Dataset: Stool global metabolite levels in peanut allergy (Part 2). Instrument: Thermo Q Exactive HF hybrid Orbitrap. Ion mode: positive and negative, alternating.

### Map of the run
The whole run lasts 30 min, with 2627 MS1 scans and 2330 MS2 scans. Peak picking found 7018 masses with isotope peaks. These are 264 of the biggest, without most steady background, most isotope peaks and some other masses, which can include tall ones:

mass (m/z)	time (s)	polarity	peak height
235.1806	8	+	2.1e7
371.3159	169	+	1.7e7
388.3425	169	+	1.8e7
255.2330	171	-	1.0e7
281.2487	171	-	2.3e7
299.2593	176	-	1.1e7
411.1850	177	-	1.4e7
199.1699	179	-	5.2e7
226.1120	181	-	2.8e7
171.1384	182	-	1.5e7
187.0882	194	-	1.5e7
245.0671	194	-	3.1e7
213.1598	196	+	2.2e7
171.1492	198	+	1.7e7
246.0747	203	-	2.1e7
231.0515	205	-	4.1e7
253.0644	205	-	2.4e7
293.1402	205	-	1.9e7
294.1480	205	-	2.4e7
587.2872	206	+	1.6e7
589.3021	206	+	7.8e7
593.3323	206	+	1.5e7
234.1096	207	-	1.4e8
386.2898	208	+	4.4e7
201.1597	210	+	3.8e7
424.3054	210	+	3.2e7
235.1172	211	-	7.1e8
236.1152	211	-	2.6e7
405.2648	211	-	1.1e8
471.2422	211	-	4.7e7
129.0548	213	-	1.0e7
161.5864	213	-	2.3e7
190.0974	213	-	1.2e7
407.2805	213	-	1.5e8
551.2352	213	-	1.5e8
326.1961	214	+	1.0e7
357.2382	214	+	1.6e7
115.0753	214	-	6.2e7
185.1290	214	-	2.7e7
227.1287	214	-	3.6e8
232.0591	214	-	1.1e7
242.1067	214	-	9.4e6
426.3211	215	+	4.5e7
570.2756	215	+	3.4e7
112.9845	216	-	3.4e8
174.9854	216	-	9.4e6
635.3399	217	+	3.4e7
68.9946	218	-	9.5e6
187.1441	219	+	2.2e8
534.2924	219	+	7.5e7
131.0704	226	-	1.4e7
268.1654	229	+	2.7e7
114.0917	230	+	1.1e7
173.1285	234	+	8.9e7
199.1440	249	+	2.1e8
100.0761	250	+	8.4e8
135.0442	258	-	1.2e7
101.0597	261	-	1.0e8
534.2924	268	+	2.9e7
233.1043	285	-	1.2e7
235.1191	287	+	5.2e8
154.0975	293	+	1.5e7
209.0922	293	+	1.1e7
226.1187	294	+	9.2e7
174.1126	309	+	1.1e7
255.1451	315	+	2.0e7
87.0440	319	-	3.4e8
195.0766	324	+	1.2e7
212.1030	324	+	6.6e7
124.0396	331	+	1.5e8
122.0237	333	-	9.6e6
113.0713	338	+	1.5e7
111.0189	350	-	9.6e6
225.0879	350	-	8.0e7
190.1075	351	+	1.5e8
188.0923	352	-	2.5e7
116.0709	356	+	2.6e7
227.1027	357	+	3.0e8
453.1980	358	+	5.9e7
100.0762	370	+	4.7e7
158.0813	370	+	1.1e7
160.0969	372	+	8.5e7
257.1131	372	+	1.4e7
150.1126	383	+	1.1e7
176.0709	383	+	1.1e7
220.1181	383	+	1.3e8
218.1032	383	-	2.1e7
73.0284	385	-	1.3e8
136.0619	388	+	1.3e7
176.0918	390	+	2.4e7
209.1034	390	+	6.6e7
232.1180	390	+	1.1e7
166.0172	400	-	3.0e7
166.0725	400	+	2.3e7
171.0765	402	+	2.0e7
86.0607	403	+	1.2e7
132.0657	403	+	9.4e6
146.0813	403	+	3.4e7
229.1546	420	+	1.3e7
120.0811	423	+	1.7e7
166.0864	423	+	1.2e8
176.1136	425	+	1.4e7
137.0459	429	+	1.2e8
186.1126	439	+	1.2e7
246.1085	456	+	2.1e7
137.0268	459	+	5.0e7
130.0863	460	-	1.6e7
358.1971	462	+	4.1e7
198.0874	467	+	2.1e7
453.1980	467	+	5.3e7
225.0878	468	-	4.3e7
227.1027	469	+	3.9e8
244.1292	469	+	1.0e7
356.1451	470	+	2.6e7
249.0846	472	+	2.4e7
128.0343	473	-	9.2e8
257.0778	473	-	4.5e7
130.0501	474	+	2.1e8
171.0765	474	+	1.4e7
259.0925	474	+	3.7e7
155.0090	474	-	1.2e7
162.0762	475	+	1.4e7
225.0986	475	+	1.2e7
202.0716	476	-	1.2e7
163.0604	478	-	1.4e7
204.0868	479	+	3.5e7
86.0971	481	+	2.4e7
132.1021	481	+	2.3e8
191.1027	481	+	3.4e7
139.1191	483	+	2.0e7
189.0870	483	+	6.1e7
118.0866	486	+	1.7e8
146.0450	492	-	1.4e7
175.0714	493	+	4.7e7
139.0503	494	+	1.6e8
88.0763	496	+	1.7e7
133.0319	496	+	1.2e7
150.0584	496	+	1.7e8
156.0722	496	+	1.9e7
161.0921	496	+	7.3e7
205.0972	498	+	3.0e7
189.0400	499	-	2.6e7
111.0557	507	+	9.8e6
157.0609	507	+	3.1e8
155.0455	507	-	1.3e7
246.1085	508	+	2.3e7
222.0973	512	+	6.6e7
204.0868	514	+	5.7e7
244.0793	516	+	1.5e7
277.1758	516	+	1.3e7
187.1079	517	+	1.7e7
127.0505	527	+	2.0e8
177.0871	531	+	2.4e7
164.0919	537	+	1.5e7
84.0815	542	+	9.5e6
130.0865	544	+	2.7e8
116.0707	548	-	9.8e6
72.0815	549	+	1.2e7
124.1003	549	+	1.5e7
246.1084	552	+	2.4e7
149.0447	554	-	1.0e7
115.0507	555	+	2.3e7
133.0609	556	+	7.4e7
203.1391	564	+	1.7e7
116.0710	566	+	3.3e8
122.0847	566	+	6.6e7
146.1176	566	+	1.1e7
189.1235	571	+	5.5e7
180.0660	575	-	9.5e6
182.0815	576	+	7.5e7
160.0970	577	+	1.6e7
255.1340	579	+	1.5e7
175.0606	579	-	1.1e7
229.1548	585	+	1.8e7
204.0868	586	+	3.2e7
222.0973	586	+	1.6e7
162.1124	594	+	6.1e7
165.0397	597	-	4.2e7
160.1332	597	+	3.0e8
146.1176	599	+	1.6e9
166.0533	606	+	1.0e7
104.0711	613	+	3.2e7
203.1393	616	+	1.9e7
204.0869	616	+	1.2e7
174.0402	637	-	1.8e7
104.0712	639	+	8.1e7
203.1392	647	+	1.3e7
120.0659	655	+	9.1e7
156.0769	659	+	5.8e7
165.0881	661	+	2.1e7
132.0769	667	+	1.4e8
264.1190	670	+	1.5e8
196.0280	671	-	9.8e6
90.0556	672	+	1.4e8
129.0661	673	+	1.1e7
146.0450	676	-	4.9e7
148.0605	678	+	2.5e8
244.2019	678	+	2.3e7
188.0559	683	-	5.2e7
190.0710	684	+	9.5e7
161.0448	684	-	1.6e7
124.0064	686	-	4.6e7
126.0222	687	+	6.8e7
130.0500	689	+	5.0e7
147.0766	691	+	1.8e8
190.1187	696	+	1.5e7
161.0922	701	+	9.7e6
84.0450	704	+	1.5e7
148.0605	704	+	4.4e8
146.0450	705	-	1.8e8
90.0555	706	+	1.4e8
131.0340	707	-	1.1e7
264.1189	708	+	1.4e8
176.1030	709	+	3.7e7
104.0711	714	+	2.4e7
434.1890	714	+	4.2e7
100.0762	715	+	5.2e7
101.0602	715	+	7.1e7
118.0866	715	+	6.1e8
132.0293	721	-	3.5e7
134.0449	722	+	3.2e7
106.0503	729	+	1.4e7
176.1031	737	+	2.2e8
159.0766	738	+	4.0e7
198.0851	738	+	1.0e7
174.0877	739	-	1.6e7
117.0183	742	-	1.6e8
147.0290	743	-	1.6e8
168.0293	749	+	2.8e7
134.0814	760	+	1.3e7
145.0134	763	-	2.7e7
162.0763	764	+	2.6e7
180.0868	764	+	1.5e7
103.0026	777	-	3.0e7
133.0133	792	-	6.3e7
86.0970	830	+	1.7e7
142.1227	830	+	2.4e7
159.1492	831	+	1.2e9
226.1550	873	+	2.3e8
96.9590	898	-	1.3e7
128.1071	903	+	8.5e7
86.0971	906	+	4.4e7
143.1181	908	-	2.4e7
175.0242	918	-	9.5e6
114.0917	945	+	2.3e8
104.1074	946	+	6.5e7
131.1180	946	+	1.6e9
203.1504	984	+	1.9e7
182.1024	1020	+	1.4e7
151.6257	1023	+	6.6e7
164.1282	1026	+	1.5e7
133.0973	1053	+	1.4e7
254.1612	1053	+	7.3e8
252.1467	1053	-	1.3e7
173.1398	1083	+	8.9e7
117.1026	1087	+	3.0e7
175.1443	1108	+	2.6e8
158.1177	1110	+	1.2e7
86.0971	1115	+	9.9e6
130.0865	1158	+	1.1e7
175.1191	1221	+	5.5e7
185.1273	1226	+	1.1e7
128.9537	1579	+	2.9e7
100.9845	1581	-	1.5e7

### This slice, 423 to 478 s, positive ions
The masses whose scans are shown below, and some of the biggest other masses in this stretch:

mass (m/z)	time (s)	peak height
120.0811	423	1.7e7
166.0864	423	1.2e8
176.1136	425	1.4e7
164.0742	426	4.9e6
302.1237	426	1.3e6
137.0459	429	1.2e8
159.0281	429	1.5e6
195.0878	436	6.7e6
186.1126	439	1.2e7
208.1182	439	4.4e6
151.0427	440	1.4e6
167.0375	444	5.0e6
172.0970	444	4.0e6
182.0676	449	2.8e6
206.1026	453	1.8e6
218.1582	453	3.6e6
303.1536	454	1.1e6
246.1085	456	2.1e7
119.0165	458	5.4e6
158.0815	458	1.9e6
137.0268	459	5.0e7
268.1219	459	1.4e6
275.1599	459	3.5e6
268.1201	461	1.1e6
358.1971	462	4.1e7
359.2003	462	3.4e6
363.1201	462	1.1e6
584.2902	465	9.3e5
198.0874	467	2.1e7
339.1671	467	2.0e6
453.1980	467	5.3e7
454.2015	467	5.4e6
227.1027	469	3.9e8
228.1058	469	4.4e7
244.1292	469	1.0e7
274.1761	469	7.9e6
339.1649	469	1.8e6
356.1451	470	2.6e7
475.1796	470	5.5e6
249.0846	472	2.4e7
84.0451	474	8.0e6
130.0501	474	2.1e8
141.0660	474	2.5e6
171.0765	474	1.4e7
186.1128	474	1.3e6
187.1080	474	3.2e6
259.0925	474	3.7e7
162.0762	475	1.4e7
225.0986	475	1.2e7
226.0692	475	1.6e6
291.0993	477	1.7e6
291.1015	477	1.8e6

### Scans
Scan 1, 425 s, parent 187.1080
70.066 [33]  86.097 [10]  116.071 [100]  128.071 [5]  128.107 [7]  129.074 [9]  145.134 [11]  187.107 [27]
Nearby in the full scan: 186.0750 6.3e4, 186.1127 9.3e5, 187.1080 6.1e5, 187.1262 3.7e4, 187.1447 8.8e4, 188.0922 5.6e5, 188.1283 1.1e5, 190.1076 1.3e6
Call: Ion C8H15N2O3+, likely [M+H]+ of C8H14N2O3; structure open.
Chance of each structure for C8H14N2O3 [M+H]+: 35% Alanyl-proline, CC(N)C(=O)N1CCCC1C(=O)O; 23% 1-[2-(methylamino)acetyl]pyrrolidine-2-carboxylic acid, CNCC(=O)N1CCCC1C(=O)O; 42% not listed
Assigned peaks: 187.107: precursor; 128.107: C7H14NO+ (loss of CHNO2); 128.071: C6H10NO2+ (loss of C2H5NO); 116.071: C5H10NO2+ (loss of C3H5NO); 86.097: C5H12N+; 70.066: C4H8N+

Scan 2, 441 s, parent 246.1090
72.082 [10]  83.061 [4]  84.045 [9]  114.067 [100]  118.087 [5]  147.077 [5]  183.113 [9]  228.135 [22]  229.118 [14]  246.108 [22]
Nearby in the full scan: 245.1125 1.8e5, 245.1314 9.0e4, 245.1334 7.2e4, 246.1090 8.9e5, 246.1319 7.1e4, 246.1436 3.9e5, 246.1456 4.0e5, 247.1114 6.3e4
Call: Ion C9H16N3O5+, likely [M+H]+ of C9H15N3O5; structure open.
Assigned peaks: 246.108: precursor; 147.077: C5H11N2O3+ (loss of C4H5NO2); 118.087: C5H12NO2+; 114.067: C4H8N3O+; 84.045: C4H6NO+; 83.061: C4H7N2+; 72.082: C4H10N+

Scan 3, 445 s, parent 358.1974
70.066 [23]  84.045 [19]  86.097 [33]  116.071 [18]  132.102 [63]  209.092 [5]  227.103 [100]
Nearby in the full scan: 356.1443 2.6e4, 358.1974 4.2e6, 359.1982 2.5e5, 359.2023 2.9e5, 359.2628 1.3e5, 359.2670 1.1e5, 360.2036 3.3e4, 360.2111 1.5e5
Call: Ion C16H28N3O6+, likely [M+H]+ of C16H27N3O6; structure open. Likely class: Carboxylic acids and derivatives.
Assigned peaks: 227.103: C10H15N2O4+; 209.092: C10H13N2O3+; 132.102: C6H14NO2+; 116.071: C5H10NO2+; 86.097: C5H12N+; 84.045: C4H6NO+; 70.066: C4H8N+

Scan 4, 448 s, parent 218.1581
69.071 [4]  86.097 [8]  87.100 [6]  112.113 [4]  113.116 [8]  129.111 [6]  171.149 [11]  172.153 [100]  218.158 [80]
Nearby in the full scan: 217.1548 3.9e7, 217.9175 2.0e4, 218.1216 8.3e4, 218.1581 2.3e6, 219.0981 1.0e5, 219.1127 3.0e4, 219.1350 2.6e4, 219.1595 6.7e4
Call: Composition C10H21N2O3+; not identified further. What was isolated is the M+1 isotope of that ion.

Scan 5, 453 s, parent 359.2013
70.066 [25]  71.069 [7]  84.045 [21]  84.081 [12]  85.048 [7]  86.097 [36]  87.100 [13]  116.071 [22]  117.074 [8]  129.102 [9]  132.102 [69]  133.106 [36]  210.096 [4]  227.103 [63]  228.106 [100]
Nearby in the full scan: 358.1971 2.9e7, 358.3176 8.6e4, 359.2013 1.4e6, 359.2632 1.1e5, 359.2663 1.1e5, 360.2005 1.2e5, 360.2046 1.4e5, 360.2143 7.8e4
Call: Ion C16H28N3O6+, likely [M+H]+ of C16H27N3O6; structure open. What was isolated is the M+1 isotope of that ion.

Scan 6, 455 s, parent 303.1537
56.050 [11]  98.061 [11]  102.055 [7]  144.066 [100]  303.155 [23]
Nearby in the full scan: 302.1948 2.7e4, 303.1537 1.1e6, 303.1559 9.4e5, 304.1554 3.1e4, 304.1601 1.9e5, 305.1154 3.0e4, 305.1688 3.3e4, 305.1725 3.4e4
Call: Ion C13H23N2O6+, likely [M+H]+ of C13H22N2O6; structure open. Likely class: Carboxylic acids and derivatives.
Assigned peaks: 303.155: precursor; 144.066: C6H10NO3+; 102.055: C4H8NO2+; 98.061: C5H8NO+; 56.050: C3H6N+

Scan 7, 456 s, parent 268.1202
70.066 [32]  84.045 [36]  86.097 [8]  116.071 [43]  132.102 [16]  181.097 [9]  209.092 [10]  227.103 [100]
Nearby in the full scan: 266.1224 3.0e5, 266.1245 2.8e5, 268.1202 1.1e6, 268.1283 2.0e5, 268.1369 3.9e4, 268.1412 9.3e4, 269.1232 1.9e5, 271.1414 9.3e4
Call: By mass alone: 132.102 C6H14NO2+, 116.071 C5H10NO2+, 86.097 C5H12N+, 84.045 C4H6NO+, 70.066 C4H8N+. No confident formula. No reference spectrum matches.

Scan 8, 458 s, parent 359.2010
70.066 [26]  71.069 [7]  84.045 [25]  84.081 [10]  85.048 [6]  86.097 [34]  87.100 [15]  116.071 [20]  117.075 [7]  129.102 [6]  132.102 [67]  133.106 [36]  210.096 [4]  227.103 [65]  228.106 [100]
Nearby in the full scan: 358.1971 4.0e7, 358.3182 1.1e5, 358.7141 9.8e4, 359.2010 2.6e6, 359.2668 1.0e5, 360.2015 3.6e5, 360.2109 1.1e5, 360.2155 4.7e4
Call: Ion C16H28N3O6+, likely [M+H]+ of C16H27N3O6; structure open. What was isolated is the M+1 isotope of that ion.

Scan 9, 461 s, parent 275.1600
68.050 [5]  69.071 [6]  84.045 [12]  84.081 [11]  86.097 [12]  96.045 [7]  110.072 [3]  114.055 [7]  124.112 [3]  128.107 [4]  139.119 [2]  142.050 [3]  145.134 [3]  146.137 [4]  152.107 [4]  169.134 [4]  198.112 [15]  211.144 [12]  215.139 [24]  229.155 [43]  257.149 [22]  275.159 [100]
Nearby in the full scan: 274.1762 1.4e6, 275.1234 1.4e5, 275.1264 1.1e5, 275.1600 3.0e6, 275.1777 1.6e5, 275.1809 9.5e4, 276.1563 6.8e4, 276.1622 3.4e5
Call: [M+H]+ of C12H22N2O5; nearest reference CC(=O)NCCCCCNC(CCC(=O)O)C(=O)O, or a close isomer.
Assigned peaks: 275.159: precursor; 257.149: C12H21N2O4+ (loss of H2O); 229.155: C11H21N2O3+ (loss of CH2O2); 215.139: C10H19N2O3+ (loss of C2H4O2); 211.144: C11H19N2O2+ (loss of CH2O2 + H2O); 198.112: C10H16NO3+ (loss of C2H7NO2); 169.134: C9H17N2O+; 152.107: C9H14NO+; 145.134: C7H17N2O+; 142.050: C6H8NO3+; 128.107: C7H14NO+; 124.112: C8H14N+; 114.055: C5H8NO2+; 96.045: C5H6NO+; 86.097: C5H12N+; 84.081: C5H10N+; 84.045: C4H6NO+

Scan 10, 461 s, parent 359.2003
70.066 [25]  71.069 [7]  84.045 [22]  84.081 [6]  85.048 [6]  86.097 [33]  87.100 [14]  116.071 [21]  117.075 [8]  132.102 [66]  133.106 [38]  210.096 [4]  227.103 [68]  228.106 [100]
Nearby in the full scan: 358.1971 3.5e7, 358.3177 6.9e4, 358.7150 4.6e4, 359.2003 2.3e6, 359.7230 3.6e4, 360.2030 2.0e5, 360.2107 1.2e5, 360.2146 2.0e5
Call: Ion C16H28N3O6+, likely [M+H]+ of C16H27N3O6; structure open. What was isolated is the M+1 isotope of that ion.

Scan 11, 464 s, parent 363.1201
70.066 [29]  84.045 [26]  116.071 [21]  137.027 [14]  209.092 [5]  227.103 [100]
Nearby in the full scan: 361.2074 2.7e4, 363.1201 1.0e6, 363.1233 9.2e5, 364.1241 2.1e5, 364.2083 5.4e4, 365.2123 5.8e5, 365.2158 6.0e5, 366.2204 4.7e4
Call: By mass alone: 116.071 C5H10NO2+, 84.045 C4H6NO+, 70.066 C4H8N+. Tentative formulas, best first: C17H19N2O7+ 0.19. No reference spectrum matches.

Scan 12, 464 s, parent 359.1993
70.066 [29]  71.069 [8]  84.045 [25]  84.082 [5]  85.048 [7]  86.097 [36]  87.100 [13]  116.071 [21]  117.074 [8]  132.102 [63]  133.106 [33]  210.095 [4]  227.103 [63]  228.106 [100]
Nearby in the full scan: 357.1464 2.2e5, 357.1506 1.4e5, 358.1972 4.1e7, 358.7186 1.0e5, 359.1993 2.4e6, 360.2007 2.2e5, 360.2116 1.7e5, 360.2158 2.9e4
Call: By mass alone: 132.102 C6H14NO2+, 116.071 C5H10NO2+, 86.097 C5H12N+, 84.082 C5H10N+, 84.045 C4H6NO+, 70.066 C4H8N+. Tentative formulas, best first: C17H31N2O4S+ 0.10. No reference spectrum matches.

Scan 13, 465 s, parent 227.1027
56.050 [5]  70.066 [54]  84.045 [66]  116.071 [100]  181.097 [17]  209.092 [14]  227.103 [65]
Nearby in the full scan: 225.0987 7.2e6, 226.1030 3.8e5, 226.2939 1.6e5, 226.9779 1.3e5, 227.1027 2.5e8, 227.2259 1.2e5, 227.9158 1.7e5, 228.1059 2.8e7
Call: Level 2: PyroGlu-Pro | C10H14N2O4 | [M+H]+ | O=C1CCC(C(=O)N2CCCC2C(=O)O)N1.
Assigned peaks: 227.103: precursor; 209.092: C10H13N2O3+ (loss of H2O); 181.097: C9H13N2O2+ (loss of CH2O2); 116.071: C5H10NO2+; 84.045: C4H6NO+ (piece *C1CCC(=O)N1); 70.066: C4H8N+ pyrrolinium (proline/pyrrolidine immonium); 56.050: C3H6N+

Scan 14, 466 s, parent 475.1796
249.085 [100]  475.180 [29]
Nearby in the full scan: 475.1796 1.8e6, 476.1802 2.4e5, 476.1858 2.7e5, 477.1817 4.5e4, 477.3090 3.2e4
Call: Appears at about the same time as scan 13, and together they fit one molecule, C10H14N2O4, as [M+H]+ there and [2M+Na]+ here. Tentatively PyroGlu-Pro, O=C1CCC(C(=O)N2CCCC2C(=O)O)N1 or a related isomer (C10H14N2O4, [2M+Na]+). Another ion of the same compound would help confirm this.
Assigned peaks: 475.180: precursor; 249.085: C10H14N2NaO4+

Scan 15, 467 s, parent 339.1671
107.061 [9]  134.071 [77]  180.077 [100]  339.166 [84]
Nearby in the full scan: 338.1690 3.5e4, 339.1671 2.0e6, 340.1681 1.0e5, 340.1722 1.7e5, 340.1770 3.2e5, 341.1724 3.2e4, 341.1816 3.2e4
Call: Ion formula probably C15H23N4O5+.
Assigned peaks: 339.166: precursor; 180.077: C8H10N3O2+; 134.071: C7H8N3+; 107.061: C6H7N2+

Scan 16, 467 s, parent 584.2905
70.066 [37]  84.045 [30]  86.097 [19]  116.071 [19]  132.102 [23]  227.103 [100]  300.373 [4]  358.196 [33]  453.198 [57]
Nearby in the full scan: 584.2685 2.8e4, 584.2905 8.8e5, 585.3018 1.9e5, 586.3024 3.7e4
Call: By mass alone: 132.102 C6H14NO2+, 116.071 C5H10NO2+, 86.097 C5H12N+, 84.045 C4H6NO+, 70.066 C4H8N+. No confident formula. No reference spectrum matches.

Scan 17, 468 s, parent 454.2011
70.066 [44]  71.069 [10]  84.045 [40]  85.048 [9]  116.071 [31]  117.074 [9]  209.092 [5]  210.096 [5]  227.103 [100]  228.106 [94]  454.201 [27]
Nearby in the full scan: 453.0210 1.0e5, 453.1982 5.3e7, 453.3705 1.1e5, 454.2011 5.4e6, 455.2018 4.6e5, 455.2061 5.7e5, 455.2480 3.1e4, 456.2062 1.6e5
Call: Ion formula probably C20H29N4O8+. What was isolated is the M+1 isotope of that ion.

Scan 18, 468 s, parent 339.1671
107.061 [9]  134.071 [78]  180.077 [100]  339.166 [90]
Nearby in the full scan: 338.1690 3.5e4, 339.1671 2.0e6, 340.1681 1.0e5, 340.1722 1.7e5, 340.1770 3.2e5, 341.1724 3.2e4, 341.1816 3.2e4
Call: Ion formula probably C15H23N4O5+.
Assigned peaks: 339.166: precursor; 180.077: C8H10N3O2+; 134.071: C7H8N3+; 107.061: C6H7N2+

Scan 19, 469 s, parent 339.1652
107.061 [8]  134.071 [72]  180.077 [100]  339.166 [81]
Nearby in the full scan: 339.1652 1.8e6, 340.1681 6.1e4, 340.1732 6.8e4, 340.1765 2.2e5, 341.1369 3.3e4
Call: Ion formula probably C15H23N4O5+.
Assigned peaks: 339.166: precursor; 180.077: C8H10N3O2+; 134.071: C7H8N3+; 107.061: C6H7N2+

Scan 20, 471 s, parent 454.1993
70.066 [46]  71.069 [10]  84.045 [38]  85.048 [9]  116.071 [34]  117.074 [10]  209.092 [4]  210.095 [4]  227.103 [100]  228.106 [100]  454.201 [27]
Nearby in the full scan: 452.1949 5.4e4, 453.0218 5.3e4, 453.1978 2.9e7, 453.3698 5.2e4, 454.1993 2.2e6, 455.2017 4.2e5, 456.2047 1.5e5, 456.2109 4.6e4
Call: Ion formula probably C20H29N4O8+. What was isolated is the M+1 isotope of that ion.

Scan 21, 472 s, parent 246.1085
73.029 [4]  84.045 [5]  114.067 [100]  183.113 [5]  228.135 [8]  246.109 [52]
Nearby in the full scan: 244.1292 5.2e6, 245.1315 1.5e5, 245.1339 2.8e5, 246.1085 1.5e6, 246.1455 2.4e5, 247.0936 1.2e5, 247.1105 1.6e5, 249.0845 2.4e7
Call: Ion C9H16N3O5+, likely [M+H]+ of C9H15N3O5; structure open.
Assigned peaks: 246.109: precursor; 114.067: C4H8N3O+; 84.045: C4H6NO+; 73.029: C3H5O2+

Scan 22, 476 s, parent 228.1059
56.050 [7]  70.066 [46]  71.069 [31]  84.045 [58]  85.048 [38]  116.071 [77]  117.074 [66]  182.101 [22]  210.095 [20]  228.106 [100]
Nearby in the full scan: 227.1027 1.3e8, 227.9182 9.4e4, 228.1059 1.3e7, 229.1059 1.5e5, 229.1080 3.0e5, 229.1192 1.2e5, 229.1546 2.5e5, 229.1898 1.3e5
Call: Tentatively PyroGlu-Pro, O=C1CCC(C(=O)N2CCCC2C(=O)O)N1 or a related isomer (C10H14N2O4, [M+H]+). Likely class: Carboxylic acids and derivatives. What was isolated is the M+1 isotope of that ion.

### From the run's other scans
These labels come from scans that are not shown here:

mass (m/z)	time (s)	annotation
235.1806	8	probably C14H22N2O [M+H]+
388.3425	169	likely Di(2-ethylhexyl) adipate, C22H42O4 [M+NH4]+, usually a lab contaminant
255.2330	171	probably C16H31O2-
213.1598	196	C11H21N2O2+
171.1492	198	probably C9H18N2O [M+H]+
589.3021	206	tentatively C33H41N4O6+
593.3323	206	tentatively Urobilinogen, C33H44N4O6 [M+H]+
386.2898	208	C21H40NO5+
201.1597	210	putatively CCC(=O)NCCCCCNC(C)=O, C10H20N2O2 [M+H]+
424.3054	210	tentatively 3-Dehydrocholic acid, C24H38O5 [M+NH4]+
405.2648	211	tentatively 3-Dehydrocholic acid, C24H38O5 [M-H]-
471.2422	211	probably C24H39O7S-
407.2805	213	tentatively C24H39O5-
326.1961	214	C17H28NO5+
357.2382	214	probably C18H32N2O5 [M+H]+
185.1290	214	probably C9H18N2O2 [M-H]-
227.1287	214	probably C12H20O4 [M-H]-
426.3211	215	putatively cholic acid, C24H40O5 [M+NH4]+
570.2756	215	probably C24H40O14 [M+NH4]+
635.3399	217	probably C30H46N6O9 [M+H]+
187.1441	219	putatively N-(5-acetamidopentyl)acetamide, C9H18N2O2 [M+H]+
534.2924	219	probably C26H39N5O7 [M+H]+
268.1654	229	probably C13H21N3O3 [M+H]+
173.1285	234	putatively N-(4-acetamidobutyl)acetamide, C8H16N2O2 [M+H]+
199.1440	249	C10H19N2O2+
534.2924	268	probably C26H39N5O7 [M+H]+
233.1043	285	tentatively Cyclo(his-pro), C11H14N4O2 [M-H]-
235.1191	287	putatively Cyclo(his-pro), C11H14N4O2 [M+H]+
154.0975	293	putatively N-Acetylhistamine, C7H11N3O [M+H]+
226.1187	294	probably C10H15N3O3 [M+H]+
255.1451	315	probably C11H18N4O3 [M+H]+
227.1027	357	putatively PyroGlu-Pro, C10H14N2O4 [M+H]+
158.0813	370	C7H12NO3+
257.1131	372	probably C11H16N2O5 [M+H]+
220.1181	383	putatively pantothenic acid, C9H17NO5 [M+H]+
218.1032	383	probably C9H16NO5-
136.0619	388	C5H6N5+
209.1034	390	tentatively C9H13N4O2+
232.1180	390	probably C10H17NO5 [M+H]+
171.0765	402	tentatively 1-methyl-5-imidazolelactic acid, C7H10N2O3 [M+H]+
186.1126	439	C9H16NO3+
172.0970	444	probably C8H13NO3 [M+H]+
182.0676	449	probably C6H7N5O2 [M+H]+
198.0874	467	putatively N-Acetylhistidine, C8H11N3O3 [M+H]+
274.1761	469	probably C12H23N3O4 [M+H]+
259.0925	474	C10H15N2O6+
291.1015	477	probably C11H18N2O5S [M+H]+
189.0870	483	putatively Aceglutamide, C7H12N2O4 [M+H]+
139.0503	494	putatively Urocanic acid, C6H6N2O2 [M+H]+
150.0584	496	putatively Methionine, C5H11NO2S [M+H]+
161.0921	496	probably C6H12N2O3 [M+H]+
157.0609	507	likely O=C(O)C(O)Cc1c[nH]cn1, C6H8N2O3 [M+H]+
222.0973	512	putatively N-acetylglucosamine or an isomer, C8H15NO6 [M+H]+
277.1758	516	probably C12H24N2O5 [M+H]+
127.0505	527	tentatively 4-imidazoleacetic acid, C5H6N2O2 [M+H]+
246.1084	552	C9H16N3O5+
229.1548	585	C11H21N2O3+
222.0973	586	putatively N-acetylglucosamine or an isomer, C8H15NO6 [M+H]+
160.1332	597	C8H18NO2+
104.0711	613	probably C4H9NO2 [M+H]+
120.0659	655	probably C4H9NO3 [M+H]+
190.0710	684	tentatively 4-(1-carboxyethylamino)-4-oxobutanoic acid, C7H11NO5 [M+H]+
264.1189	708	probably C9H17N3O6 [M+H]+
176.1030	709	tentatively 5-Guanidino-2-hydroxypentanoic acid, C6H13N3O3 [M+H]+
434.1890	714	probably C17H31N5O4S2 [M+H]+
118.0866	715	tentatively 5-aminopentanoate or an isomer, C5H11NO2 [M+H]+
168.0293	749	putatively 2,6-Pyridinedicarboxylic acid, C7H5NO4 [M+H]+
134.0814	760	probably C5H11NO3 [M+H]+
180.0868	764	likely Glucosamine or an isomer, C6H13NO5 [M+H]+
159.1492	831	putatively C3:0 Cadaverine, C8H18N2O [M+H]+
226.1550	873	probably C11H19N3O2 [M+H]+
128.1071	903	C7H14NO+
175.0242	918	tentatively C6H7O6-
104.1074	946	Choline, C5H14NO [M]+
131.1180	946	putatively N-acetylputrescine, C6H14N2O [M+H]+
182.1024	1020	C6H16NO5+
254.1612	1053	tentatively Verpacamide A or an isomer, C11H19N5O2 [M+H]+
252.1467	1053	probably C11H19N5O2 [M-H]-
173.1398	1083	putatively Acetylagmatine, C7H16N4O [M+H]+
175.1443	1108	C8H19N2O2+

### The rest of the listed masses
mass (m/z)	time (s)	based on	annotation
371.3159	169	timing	probably [M+H]+ of the molecule that gives 388.3425 (likely Di(2-ethylhexyl) adipate), usually a lab contaminant
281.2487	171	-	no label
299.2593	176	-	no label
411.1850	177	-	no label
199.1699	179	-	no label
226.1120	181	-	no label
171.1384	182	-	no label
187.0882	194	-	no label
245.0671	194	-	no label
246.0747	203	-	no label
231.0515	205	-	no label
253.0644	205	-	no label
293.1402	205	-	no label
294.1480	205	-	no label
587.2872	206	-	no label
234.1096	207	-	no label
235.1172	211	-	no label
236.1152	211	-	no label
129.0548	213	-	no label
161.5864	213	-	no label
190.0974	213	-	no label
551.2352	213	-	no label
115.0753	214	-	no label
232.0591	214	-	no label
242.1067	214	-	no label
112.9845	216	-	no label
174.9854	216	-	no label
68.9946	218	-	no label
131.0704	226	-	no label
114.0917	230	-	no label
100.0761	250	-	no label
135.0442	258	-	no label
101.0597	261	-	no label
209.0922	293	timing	probably [M+H-NH3]+ of the molecule that gives 226.1187 (C10H15N3O3)
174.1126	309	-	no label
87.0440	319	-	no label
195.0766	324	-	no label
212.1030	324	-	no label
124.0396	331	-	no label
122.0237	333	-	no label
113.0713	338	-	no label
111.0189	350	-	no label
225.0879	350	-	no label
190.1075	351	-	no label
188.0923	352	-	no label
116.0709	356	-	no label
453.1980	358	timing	probably [2M+H]+ of the molecule that gives 227.1027 (putatively PyroGlu-Pro)
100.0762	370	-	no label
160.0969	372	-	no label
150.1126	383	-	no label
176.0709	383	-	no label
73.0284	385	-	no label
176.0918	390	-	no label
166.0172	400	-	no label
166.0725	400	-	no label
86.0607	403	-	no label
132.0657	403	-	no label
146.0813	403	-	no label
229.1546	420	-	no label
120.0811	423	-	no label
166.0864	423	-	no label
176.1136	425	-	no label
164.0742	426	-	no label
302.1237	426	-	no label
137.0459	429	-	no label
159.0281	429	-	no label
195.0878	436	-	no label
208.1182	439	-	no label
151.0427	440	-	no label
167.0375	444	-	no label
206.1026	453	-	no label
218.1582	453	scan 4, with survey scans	probably an isotope peak of 217.1548
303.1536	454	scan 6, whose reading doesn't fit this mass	no label
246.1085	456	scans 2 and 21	probably C9H15N3O5 [M+H]+
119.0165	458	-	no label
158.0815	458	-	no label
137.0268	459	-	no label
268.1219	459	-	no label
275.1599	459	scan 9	tentatively CC(=O)NCCCCCNC(CCC(=O)O)C(=O)O or an isomer, C12H22N2O5 [M+H]+
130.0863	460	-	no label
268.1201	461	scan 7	no label
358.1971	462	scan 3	probably C16H27N3O6 [M+H]+
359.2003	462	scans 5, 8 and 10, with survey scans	probably an isotope peak of 358.1971
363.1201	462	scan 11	no label
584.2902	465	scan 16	no label
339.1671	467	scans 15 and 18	tentatively C15H23N4O5+
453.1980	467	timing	probably [2M+H]+ of the molecule that gives 227.1027 (putatively PyroGlu-Pro)
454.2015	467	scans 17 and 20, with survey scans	probably an isotope peak of 453.1980
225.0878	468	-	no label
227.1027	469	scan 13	putatively PyroGlu-Pro, C10H14N2O4 [M+H]+
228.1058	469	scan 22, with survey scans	probably an isotope peak of 227.1027
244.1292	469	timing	probably [M+NH4]+ of the molecule that gives 227.1027 (putatively PyroGlu-Pro)
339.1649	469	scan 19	tentatively C15H23N4O5+
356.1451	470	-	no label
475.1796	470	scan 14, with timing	probably [2M+Na]+ of the molecule that gives 227.1027 (putatively PyroGlu-Pro)
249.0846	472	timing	probably [M+Na]+ of the molecule that gives 227.1027 (putatively PyroGlu-Pro)
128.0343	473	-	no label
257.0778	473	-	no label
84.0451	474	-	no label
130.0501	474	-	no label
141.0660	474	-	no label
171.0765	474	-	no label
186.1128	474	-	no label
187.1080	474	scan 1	probably C8H14N2O3 [M+H]+
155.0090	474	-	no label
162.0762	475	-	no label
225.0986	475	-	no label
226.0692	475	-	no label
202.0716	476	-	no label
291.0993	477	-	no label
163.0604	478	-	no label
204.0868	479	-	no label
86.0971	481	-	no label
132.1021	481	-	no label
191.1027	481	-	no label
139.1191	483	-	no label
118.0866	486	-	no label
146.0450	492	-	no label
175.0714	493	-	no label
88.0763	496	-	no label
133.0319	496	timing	probably [M+H-NH3]+ of the molecule that gives 150.0584 (putatively Methionine)
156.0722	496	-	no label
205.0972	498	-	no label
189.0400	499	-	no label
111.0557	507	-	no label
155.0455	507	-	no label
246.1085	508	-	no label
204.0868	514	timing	probably [M+H-H2O]+ of the molecule that gives 222.0973 (putatively N-acetylglucosamine or an isomer)
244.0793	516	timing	probably [M+Na]+ of the molecule that gives 222.0973 (putatively N-acetylglucosamine or an isomer)
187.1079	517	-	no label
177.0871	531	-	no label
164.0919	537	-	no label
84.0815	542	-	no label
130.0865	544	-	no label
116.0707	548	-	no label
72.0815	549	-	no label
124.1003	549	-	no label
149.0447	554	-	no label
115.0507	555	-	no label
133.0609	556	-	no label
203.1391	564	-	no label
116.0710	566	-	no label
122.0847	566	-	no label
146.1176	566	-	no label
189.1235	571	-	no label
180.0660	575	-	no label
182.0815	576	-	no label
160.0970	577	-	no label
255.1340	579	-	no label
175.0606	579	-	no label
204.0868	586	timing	probably [M+H-H2O]+ of the molecule that gives 222.0973 (putatively N-acetylglucosamine or an isomer)
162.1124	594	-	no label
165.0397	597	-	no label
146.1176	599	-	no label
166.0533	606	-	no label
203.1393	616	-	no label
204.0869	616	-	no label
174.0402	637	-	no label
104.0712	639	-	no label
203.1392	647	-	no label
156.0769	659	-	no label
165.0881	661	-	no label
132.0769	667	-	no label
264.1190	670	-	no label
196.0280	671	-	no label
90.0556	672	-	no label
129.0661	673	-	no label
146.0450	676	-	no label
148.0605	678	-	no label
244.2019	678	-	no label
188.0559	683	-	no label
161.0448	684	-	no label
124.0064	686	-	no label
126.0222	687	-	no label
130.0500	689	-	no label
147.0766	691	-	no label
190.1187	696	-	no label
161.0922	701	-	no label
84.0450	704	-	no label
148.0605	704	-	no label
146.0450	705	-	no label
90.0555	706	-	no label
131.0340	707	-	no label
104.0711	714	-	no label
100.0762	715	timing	probably [M+H-H2O]+ of the molecule that gives 118.0866 (tentatively 5-aminopentanoate or an isomer)
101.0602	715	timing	probably [M+H-NH3]+ of the molecule that gives 118.0866 (tentatively 5-aminopentanoate or an isomer)
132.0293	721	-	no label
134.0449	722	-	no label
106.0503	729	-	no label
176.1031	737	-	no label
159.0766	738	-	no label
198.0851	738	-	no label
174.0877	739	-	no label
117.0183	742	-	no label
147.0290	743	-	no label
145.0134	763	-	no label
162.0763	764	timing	probably [M+H-H2O]+ of the molecule that gives 180.0868 (likely Glucosamine or an isomer)
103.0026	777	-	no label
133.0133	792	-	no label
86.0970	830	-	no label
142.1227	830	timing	probably [M+H-NH3]+ of the molecule that gives 159.1492 (putatively C3:0 Cadaverine)
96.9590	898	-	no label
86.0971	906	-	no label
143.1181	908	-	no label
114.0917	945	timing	probably [M+H-NH3]+ of the molecule that gives 131.1180 (putatively N-acetylputrescine)
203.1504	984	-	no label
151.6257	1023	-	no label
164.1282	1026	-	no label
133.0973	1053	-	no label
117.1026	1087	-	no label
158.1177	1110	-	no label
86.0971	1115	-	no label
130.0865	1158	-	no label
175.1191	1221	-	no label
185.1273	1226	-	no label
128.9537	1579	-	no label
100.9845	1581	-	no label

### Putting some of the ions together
- At 169 s, 2 masses probably come from one molecule, likely Di(2-ethylhexyl) adipate (C22H42O4), usually a lab contaminant: 388.3425 [M+NH4]+ and 371.3159 [M+H]+.
- At 294 s, 2 masses probably come from one molecule, C10H15N3O3: 226.1187 [M+H]+ and 209.0922 [M+H-NH3]+.
- At 357 s, 2 masses probably come from one molecule, putatively PyroGlu-Pro (C10H14N2O4): 227.1027 [M+H]+ and 453.1980 [2M+H]+.
- At 469 s, 5 masses probably come from one molecule, putatively PyroGlu-Pro (C10H14N2O4): 227.1027 [M+H]+, 249.0846 [M+Na]+, 244.1292 [M+NH4]+, 453.1980 [2M+H]+ and 475.1796 [2M+Na]+.
- At 496 s, 2 masses probably come from one molecule, putatively Methionine (C5H11NO2S): 150.0584 [M+H]+ and 133.0319 [M+H-NH3]+.
- At 512 s, 3 masses probably come from one molecule, putatively N-acetylglucosamine or an isomer (C8H15NO6): 222.0973 [M+H]+, 244.0793 [M+Na]+ and 204.0868 [M+H-H2O]+.
- At 586 s, 2 masses probably come from one molecule, putatively N-acetylglucosamine or an isomer (C8H15NO6): 222.0973 [M+H]+ and 204.0868 [M+H-H2O]+.
- At 715 s, 3 masses probably come from one molecule, tentatively 5-aminopentanoate or an isomer (C5H11NO2): 118.0866 [M+H]+, 100.0762 [M+H-H2O]+ and 101.0602 [M+H-NH3]+.
- At 764 s, 2 masses probably come from one molecule, likely Glucosamine or an isomer (C6H13NO5): 180.0868 [M+H]+ and 162.0763 [M+H-H2O]+.
- At 831 s, 2 masses probably come from one molecule, putatively C3:0 Cadaverine (C8H18N2O): 159.1492 [M+H]+ and 142.1227 [M+H-NH3]+.
- At 946 s, 2 masses probably come from one molecule, putatively N-acetylputrescine (C6H14N2O): 131.1180 [M+H]+ and 114.0917 [M+H-NH3]+.